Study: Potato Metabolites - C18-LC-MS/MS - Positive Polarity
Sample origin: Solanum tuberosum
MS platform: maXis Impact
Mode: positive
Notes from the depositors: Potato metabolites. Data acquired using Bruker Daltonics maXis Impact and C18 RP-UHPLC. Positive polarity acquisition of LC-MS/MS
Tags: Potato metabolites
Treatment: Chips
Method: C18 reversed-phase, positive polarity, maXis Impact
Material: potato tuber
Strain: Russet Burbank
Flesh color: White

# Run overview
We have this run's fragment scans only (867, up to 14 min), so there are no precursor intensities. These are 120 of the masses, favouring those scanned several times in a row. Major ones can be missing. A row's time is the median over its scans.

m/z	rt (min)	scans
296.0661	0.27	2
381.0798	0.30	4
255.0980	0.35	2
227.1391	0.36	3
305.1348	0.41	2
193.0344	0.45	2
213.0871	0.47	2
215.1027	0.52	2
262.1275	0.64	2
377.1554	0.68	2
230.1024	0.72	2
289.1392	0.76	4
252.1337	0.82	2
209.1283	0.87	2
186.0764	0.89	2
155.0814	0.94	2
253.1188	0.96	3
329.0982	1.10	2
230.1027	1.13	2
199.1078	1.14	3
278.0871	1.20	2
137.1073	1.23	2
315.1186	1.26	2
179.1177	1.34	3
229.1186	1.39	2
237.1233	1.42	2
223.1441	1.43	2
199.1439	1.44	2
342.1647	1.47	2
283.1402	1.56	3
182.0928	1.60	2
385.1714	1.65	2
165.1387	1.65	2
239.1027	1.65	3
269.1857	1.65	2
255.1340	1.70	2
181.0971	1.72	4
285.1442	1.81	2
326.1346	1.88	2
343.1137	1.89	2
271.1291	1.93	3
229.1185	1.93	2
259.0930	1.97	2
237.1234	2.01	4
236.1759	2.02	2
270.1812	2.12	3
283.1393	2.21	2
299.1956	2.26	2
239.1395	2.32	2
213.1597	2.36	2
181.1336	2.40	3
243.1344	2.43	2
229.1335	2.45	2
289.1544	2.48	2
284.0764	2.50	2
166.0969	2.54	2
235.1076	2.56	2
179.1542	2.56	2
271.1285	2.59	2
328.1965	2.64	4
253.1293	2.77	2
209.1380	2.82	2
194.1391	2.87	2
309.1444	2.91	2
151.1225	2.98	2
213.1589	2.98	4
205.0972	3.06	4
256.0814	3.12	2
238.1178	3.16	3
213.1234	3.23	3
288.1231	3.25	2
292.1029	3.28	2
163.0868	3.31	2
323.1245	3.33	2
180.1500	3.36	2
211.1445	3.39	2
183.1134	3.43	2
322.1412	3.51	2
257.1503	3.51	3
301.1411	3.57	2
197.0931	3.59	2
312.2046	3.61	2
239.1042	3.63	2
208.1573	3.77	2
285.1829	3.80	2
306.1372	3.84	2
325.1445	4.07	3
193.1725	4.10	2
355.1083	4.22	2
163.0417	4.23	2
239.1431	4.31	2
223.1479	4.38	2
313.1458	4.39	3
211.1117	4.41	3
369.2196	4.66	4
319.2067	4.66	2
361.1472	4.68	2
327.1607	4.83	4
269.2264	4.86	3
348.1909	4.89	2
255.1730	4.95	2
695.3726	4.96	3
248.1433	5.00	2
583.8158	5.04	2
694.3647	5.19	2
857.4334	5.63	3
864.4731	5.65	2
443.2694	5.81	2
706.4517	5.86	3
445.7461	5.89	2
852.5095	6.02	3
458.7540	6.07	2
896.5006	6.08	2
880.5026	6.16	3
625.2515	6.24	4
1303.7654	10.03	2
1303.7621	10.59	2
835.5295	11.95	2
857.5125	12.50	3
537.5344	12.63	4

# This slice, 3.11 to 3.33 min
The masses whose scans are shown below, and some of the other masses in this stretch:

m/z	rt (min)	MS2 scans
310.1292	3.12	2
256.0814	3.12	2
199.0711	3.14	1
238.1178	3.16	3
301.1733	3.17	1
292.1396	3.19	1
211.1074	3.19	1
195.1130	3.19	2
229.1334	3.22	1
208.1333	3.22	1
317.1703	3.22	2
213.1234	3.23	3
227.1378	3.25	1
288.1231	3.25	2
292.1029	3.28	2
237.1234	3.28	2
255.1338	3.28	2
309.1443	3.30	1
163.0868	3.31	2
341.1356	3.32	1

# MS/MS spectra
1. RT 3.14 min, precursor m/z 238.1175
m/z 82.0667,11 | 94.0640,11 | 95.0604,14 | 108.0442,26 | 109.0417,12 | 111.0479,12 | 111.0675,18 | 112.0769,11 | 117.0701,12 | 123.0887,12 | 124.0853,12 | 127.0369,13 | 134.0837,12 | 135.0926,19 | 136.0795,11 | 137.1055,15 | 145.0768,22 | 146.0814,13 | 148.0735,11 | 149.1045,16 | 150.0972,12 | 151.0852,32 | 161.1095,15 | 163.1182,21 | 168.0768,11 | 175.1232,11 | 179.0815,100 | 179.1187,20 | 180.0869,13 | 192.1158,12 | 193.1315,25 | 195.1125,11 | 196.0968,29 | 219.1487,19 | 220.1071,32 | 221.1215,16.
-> Neutral losses: H2O to 220.1071, HNCO to 195.1125. Small ions: 146.0814 C6H12NO3+, 95.0604 C5H7N2+.

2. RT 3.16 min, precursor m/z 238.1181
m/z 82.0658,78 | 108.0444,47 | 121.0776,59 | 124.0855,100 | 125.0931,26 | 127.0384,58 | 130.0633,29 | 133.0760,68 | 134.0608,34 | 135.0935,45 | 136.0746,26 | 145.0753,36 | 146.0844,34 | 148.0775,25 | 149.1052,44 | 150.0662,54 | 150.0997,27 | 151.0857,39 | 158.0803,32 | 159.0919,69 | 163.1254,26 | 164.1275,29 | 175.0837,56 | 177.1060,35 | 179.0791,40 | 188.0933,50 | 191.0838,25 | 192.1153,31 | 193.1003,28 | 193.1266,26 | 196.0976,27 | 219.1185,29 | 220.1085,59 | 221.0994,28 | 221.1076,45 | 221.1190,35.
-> Neutral losses: H2O to 220.1085. Small ions: 164.1275 C7H18NO3+, 82.0658 C5H8N+.

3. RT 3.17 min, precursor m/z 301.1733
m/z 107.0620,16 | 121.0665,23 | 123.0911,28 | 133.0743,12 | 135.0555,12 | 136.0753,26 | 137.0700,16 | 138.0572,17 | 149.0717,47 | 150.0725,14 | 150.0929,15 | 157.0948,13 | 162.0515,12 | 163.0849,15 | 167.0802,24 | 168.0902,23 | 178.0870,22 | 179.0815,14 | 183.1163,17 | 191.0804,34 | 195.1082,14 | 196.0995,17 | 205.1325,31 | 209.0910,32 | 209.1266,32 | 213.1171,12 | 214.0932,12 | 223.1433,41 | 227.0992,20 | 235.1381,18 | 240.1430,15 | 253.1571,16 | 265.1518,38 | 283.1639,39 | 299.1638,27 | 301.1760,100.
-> Neutral losses: H2O to 283.1639, 2 H2O to 265.1518. Small ions: 123.0911 C7H11N2+. Tentative formulas, best first: C14H25N2O5+, score 0.33.

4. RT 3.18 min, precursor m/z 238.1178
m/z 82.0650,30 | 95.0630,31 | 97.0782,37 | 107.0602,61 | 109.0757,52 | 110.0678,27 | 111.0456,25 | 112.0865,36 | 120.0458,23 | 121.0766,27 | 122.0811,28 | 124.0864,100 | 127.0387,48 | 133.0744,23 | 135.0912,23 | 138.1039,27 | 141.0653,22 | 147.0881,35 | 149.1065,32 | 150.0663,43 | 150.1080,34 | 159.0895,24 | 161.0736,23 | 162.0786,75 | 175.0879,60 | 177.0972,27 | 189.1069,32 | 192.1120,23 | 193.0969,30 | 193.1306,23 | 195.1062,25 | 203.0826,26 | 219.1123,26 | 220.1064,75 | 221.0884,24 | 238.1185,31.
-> Fragment formulas: 220.1064 C11H14N3O2+, 124.0864 C6H10N3+, 109.0757 C6H9N2+, 107.0602 C6H7N2+. Ion formula probably C11H16N3O3+. Estimated probability 0.57.

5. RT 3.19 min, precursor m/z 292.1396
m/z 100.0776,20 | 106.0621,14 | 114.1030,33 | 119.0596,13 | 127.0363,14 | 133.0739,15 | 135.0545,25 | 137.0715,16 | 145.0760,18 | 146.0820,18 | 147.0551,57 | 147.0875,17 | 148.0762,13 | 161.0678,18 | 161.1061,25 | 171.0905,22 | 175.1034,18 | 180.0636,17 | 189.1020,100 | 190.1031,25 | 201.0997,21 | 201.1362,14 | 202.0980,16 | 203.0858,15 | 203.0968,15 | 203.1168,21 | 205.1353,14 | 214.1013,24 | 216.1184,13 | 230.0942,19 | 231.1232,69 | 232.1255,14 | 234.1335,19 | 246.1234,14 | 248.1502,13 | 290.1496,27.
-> Neutral losses: CO2 to 248.1502, C6H10O4 to 146.0820.

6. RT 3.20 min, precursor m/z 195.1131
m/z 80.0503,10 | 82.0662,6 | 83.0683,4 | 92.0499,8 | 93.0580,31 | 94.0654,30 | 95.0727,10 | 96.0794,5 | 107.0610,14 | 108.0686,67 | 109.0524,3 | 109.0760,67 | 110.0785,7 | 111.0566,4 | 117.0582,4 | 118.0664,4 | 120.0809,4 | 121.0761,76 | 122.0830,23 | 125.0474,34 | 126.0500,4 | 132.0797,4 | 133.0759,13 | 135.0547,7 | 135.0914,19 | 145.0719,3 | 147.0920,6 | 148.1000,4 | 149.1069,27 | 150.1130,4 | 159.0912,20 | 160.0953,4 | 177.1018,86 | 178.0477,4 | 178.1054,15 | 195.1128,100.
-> Fragment formulas: 177.1018 C10H13N2O+, 159.0912 C10H11N2+, 149.1069 C9H13N2+, 121.0761 C7H9N2+, 109.0760 C6H9N2+, 94.0654 C6H8N+. Composition C10H15N2O2+; not identified further. Estimated probability 1.00. Likely class: Carboxylic acids and derivatives.

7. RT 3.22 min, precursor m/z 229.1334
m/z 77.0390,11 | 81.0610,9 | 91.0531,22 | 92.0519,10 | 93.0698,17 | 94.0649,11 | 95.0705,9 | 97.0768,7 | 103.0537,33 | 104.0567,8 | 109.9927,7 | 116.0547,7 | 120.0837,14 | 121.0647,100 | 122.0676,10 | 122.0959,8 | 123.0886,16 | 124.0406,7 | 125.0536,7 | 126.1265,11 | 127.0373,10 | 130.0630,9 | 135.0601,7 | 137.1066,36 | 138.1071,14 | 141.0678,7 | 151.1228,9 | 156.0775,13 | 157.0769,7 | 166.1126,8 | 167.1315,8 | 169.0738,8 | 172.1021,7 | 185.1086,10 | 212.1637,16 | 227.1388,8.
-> Assigned product ions: 137.1066 C8H13N2+, 121.0647 C8H9O+, 103.0537 C8H7+. C14H17N2O+; most likely C14H16N2O as [M+H]+. No structure assigned. Estimated probability 0.82.
Possible structures for C14H16N2O [M+H]+ (probability):
- 4-[2-(pyridin-4-ylmethylamino)ethyl]phenol, Oc1ccc(CCNCc2ccncc2)cc1, p=0.06
- 4-[2-(pyridin-2-ylmethylamino)ethyl]phenol, Oc1ccc(CCNCc2ccccn2)cc1, p=0.04
- none of these, p=0.90

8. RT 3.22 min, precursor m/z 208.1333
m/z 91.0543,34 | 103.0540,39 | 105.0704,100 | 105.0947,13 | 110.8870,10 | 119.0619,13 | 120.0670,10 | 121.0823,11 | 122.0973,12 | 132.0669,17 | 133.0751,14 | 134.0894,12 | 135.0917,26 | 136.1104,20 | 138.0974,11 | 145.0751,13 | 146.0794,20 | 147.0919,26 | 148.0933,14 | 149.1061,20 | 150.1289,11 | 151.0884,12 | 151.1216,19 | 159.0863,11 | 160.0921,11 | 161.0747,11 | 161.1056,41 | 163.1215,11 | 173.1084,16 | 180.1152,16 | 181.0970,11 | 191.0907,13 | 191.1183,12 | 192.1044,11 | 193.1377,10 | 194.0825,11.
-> Fragments: 122.0973 C8H12N+, 105.0704 C8H9+, 103.0540 C8H7+, 91.0543 C7H7+. Composition C12H18NO2+; not identified further. Much of the strong signal is not assigned to this ion.

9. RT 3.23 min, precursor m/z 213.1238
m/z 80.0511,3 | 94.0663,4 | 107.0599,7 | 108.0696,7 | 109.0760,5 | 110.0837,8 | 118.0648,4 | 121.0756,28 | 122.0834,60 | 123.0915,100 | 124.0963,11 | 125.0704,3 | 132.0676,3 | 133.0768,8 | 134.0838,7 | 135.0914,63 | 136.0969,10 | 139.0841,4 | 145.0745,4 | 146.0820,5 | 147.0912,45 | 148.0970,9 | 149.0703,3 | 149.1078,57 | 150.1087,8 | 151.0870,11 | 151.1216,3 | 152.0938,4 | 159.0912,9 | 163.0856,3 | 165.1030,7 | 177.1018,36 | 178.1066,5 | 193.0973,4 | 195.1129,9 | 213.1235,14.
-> Fragments: 149.1078 C9H13N2+, 123.0915 C7H11N2+. C10H17N2O3+; most likely C10H16N2O3 as [M+H]+. No structure assigned. Estimated probability 0.99. Likely class: Diazines.
Possible structures for C10H16N2O3 [M+H]+ (probability):
- 4-(5,6-dimethylpyrazin-2-yl)butane-1,2,3-triol, Cc1ncc(CC(O)C(O)CO)nc1C, p=0.13
- Cc1cnc(C)c(CC(O)C(O)CO)n1 (in silico), p=0.06
- Cc1cnc(CC(O)C(O)CO)c(C)n1 (in silico), p=0.03
- none of these, p=0.78

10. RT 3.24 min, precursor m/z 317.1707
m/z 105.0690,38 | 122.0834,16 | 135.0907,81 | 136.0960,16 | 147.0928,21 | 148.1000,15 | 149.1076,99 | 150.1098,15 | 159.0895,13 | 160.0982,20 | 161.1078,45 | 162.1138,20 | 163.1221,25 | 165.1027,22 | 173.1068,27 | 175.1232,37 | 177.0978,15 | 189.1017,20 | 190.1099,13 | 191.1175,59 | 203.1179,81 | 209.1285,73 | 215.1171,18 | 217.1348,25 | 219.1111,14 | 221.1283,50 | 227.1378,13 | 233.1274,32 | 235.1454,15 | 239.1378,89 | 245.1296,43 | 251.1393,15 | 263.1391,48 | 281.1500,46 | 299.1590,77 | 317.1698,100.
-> Assigned ions: 299.1590 C14H23N2O5+, 239.1378 C12H19N2O3+, 209.1285 C11H17N2O2+, 203.1179 C12H15N2O+, 191.1175 C11H15N2O+, 149.1076 C9H13N2+. C14H25N2O6+; most likely C14H24N2O6 as [M+H]+. No structure assigned. Estimated probability 0.97. Likely class: Diazines.
Possible structures for C14H24N2O6 [M+H]+ (probability):
- CC(c1cnc(C(C)C(O)C(O)CO)cn1)C(O)C(O)CO, p=0.15
- none of these, p=0.85

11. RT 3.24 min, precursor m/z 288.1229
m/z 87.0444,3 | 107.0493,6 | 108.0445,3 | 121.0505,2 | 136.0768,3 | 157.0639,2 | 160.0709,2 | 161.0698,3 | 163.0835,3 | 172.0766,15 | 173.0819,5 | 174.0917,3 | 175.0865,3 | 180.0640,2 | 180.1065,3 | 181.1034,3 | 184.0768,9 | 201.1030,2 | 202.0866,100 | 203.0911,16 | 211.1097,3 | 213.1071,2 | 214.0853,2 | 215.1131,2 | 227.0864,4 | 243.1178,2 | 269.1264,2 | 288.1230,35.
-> Fragments: 202.0866 C12H12NO2+, 172.0766 C11H10NO+. C16H18NO4+; most likely C16H17NO4 as [M+H]+. No structure assigned. Estimated probability 0.77.

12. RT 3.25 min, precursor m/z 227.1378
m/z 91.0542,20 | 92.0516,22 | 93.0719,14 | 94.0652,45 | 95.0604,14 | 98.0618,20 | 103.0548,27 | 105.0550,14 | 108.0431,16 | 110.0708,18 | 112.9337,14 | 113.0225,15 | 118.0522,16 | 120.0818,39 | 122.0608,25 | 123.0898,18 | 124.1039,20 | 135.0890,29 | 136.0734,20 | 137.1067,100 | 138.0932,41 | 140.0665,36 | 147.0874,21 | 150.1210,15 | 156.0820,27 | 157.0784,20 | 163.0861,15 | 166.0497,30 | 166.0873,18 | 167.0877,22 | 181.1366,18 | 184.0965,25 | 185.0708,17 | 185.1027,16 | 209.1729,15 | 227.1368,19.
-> Neutral losses: C3H9NO2 to 136.0734. Small ions: 137.1067 C8H13N2+, 122.0608 C7H8NO+, 95.0604 C5H7N2+, 94.0652 C6H8N+, 91.0542 C7H7+. Possible markers: 91.0542 (benzyl or tropylium).

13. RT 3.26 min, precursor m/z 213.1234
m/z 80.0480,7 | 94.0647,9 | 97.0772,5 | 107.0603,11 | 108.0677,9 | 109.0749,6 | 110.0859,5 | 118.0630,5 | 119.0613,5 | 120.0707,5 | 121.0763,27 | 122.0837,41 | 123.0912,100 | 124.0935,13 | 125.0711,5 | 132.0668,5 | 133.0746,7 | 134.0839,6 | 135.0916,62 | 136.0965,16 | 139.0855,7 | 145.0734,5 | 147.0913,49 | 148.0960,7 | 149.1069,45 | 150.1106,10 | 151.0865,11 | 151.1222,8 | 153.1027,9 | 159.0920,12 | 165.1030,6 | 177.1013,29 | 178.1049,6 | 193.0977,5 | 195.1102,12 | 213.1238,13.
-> Assigned product ions: 177.1013 C10H13N2O+, 159.0920 C10H11N2+, 149.1069 C9H13N2+, 123.0912 C7H11N2+, 121.0763 C7H9N2+, 107.0603 C6H7N2+. C10H17N2O3+; most likely C10H16N2O3 as [M+H]+. No structure assigned. Estimated probability 0.98. Likely class: Diazines.
Possible structures for C10H16N2O3 [M+H]+ (probability):
- 4-(5,6-dimethylpyrazin-2-yl)butane-1,2,3-triol, Cc1ncc(CC(O)C(O)CO)nc1C, p=0.13
- Cc1cnc(C)c(CC(O)C(O)CO)n1 (in silico), p=0.06
- Cc1cnc(CC(O)C(O)CO)c(C)n1 (in silico), p=0.03
- none of these, p=0.78

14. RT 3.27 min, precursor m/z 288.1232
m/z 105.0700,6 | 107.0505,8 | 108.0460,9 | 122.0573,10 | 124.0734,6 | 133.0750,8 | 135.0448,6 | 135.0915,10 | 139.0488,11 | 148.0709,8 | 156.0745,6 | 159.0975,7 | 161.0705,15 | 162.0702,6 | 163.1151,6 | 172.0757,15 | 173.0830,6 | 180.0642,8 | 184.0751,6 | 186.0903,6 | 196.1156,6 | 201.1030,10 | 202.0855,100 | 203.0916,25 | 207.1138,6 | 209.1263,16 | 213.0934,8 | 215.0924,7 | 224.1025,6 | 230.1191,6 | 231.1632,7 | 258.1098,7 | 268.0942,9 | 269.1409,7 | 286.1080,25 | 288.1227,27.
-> Peaks explained: 202.0855 C12H12NO2+, 180.0642 C9H10NO3+, 172.0757 C11H10NO+. C16H18NO4+; most likely C16H17NO4 as [M+H]+. No structure assigned. Estimated probability 0.77.

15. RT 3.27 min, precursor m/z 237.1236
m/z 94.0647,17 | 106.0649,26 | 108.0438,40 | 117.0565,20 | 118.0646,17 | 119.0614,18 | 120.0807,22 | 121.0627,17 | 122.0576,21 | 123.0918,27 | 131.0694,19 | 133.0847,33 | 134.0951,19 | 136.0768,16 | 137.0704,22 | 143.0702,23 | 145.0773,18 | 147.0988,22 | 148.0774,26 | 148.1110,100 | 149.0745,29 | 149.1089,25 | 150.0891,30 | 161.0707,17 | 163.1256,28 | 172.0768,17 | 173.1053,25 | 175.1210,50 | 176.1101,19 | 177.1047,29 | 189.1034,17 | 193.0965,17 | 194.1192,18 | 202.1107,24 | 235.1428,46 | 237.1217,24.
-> Assigned ions: 148.1110 C10H14N+, 143.0702 C7H11O3+, 137.0704 C7H9N2O+, 123.0918 C7H11N2+, 108.0438 C6H6NO+, 106.0649 C7H8N+. C12H17N2O3+; most likely C12H16N2O3 as [M+H]+. No structure assigned. Estimated probability 0.76.

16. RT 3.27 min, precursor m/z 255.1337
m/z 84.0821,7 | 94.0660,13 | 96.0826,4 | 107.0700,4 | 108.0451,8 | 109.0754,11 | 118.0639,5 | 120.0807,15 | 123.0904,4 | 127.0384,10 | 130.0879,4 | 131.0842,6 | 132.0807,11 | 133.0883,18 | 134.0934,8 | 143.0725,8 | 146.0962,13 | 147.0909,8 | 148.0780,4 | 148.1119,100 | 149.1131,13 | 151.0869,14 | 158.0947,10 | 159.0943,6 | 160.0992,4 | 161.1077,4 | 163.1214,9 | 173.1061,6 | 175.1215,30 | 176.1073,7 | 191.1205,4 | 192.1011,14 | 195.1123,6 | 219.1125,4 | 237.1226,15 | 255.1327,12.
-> Neutral losses: H2O to 237.1226, C6H10O4 to 109.0754. Peaks explained: 237.1226 C12H17N2O3+, 192.1011 C11H14NO2+, 148.1119 C10H14N+, 120.0807 C8H10N+. C12H19N2O4+; most likely C12H18N2O4 as [M+H]+. No structure assigned. Estimated probability 0.86.

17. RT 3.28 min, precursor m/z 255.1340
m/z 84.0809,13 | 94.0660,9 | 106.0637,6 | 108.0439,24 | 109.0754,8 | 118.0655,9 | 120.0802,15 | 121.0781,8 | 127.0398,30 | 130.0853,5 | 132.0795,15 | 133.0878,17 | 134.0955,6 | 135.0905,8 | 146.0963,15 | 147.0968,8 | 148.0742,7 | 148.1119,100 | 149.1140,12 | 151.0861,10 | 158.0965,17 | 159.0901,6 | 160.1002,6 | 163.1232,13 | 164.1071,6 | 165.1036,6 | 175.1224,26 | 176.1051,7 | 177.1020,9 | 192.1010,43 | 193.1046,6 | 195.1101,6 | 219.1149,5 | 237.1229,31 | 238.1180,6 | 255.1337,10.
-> Assigned ions: 237.1229 C12H17N2O3+, 192.1010 C11H14NO2+, 175.1224 C11H15N2+, 148.1119 C10H14N+, 127.0398 C6H7O3+, 108.0439 C6H6NO+. C12H19N2O4+; most likely C12H18N2O4 as [M+H]+. No structure assigned. Estimated probability 0.93. Likely class: Carboxylic acids and derivatives.

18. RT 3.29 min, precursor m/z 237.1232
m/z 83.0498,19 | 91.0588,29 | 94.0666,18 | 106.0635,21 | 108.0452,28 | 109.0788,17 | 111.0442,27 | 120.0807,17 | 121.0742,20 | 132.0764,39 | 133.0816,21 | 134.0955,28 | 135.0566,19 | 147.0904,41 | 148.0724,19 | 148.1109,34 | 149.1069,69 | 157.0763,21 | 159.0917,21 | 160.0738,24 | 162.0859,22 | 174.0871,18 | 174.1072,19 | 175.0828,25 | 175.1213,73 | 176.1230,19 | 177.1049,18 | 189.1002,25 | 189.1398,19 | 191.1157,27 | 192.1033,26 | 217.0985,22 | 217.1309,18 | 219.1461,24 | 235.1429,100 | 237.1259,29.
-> Elutes with scan 16, and together they fit one molecule, C12H18N2O4, as [M+H]+ there and [M+H-H2O]+ here. That would make the ion C12H17N2O3+.

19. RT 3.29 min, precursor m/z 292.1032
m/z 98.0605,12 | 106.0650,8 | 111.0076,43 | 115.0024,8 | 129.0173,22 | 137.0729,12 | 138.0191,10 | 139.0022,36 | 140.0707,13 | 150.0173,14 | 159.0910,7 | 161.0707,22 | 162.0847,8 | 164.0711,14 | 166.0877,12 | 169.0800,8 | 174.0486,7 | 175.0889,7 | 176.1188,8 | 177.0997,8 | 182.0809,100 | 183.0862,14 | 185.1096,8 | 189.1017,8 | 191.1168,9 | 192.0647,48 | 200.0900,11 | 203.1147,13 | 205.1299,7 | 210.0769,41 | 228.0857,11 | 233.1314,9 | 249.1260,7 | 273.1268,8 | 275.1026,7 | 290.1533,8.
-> Neutral losses: CH2O2 + H2O to 228.0857. C11H18NO8+; most likely C11H17NO8 as [M+H]+. No structure assigned. Estimated probability 0.93. Likely class: Carboxylic acids and derivatives. A better scan would help confirm this.
Possible structures for C11H17NO8 [M+H]+ (probability):
- CC(C)C(NC(=O)CC(O)(CC(=O)O)C(=O)O)C(=O)O (in silico), p=0.09
- CC(C)C(NC(=O)C(O)(CC(=O)O)CC(=O)O)C(=O)O (in silico), p=0.07
- none of these, p=0.84

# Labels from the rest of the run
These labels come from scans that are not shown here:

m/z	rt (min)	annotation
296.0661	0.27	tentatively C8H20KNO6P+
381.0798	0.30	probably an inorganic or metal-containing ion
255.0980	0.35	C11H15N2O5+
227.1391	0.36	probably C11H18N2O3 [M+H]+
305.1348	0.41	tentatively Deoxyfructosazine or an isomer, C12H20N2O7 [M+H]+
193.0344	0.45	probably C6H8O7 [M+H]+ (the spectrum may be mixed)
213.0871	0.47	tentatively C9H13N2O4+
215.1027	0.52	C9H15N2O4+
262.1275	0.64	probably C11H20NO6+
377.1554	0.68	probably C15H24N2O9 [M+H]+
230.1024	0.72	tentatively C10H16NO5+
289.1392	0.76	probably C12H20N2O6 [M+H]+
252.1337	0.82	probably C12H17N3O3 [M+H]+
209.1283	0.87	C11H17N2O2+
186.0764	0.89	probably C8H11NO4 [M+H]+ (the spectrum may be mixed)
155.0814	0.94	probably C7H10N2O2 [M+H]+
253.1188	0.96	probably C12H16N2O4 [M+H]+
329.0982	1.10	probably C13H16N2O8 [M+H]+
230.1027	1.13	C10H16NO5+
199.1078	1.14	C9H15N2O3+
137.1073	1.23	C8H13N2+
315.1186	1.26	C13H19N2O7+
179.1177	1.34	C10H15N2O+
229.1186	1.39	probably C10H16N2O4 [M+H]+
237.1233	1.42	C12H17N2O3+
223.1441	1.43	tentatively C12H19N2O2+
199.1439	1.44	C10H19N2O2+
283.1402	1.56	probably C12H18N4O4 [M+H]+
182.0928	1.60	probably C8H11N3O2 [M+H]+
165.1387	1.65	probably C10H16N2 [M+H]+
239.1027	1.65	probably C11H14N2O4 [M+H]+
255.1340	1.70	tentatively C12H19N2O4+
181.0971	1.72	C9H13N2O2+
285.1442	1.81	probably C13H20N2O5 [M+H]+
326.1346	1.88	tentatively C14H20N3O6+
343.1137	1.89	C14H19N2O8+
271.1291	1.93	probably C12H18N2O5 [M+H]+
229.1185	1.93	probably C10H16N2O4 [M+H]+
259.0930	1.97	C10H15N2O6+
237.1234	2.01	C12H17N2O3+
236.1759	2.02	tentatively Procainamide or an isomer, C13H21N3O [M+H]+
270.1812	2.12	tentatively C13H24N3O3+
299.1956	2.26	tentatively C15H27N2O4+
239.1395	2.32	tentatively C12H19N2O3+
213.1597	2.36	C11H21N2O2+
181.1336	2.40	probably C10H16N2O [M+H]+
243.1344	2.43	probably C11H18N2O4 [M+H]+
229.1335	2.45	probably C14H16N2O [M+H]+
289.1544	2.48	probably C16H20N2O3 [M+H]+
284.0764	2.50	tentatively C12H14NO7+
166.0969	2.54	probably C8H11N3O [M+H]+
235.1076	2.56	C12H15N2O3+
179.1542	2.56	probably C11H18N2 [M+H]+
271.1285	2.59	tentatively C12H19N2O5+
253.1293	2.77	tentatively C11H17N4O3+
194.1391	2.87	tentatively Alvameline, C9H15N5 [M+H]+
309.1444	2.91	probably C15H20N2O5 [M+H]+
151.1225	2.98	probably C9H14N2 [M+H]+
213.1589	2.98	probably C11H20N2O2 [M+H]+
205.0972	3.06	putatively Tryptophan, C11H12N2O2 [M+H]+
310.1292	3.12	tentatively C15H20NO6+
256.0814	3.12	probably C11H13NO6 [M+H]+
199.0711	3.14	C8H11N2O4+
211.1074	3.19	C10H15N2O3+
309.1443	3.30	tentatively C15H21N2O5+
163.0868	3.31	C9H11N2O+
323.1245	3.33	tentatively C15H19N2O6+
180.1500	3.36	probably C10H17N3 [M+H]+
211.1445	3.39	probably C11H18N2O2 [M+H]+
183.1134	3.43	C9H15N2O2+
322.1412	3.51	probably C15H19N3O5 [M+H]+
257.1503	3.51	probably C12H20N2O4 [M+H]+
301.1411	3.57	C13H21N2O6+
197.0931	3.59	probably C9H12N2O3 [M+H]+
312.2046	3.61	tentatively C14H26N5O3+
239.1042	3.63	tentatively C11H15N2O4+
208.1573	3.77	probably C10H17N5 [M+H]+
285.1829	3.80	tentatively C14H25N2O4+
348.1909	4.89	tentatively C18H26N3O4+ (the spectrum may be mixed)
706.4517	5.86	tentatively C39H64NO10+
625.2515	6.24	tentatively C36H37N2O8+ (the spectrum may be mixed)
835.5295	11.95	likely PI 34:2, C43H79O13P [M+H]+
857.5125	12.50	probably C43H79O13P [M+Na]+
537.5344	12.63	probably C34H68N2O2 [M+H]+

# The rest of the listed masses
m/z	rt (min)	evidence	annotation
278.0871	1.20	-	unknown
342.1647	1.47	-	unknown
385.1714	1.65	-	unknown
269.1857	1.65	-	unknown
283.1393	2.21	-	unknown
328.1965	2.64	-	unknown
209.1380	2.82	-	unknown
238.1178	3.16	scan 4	tentatively C11H16N3O3+
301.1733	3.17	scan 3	unknown
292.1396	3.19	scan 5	unknown
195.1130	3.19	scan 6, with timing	probably [M+H-H2O]+ of the molecule that gives 213.1234 (C10H16N2O3)
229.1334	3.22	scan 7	probably C14H16N2O [M+H]+
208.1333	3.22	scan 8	probably C12H18NO2+ (the spectrum may be mixed)
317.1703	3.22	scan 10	probably C14H24N2O6 [M+H]+
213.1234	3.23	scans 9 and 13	probably C10H16N2O3 [M+H]+
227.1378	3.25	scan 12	unknown
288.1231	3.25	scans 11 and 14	probably C16H17NO4 [M+H]+
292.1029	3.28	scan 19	probably C11H17NO8 [M+H]+
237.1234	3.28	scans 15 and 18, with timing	probably [M+H-H2O]+ of the molecule that gives 255.1338 (C12H18N2O4)
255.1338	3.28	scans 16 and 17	probably C12H18N2O4 [M+H]+
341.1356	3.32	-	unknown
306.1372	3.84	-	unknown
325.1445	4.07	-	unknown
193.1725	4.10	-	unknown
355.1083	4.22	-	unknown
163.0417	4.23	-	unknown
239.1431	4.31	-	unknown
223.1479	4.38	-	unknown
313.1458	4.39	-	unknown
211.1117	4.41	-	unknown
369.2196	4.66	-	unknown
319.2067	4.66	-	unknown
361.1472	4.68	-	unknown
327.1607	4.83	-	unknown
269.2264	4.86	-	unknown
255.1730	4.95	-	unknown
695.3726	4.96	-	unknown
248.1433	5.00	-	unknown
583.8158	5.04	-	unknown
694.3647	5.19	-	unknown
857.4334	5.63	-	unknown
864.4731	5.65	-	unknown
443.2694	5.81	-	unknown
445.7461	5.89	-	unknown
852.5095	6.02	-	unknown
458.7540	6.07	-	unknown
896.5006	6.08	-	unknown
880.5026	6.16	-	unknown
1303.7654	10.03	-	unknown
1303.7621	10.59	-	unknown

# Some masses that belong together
- At 3.23 min, 2 masses probably come from one molecule, C10H16N2O3: 213.1234 [M+H]+ and 195.1130 [M+H-H2O]+.
- At 3.28 min, 2 masses probably come from one molecule, C12H18N2O4: 255.1338 [M+H]+ and 237.1234 [M+H-H2O]+.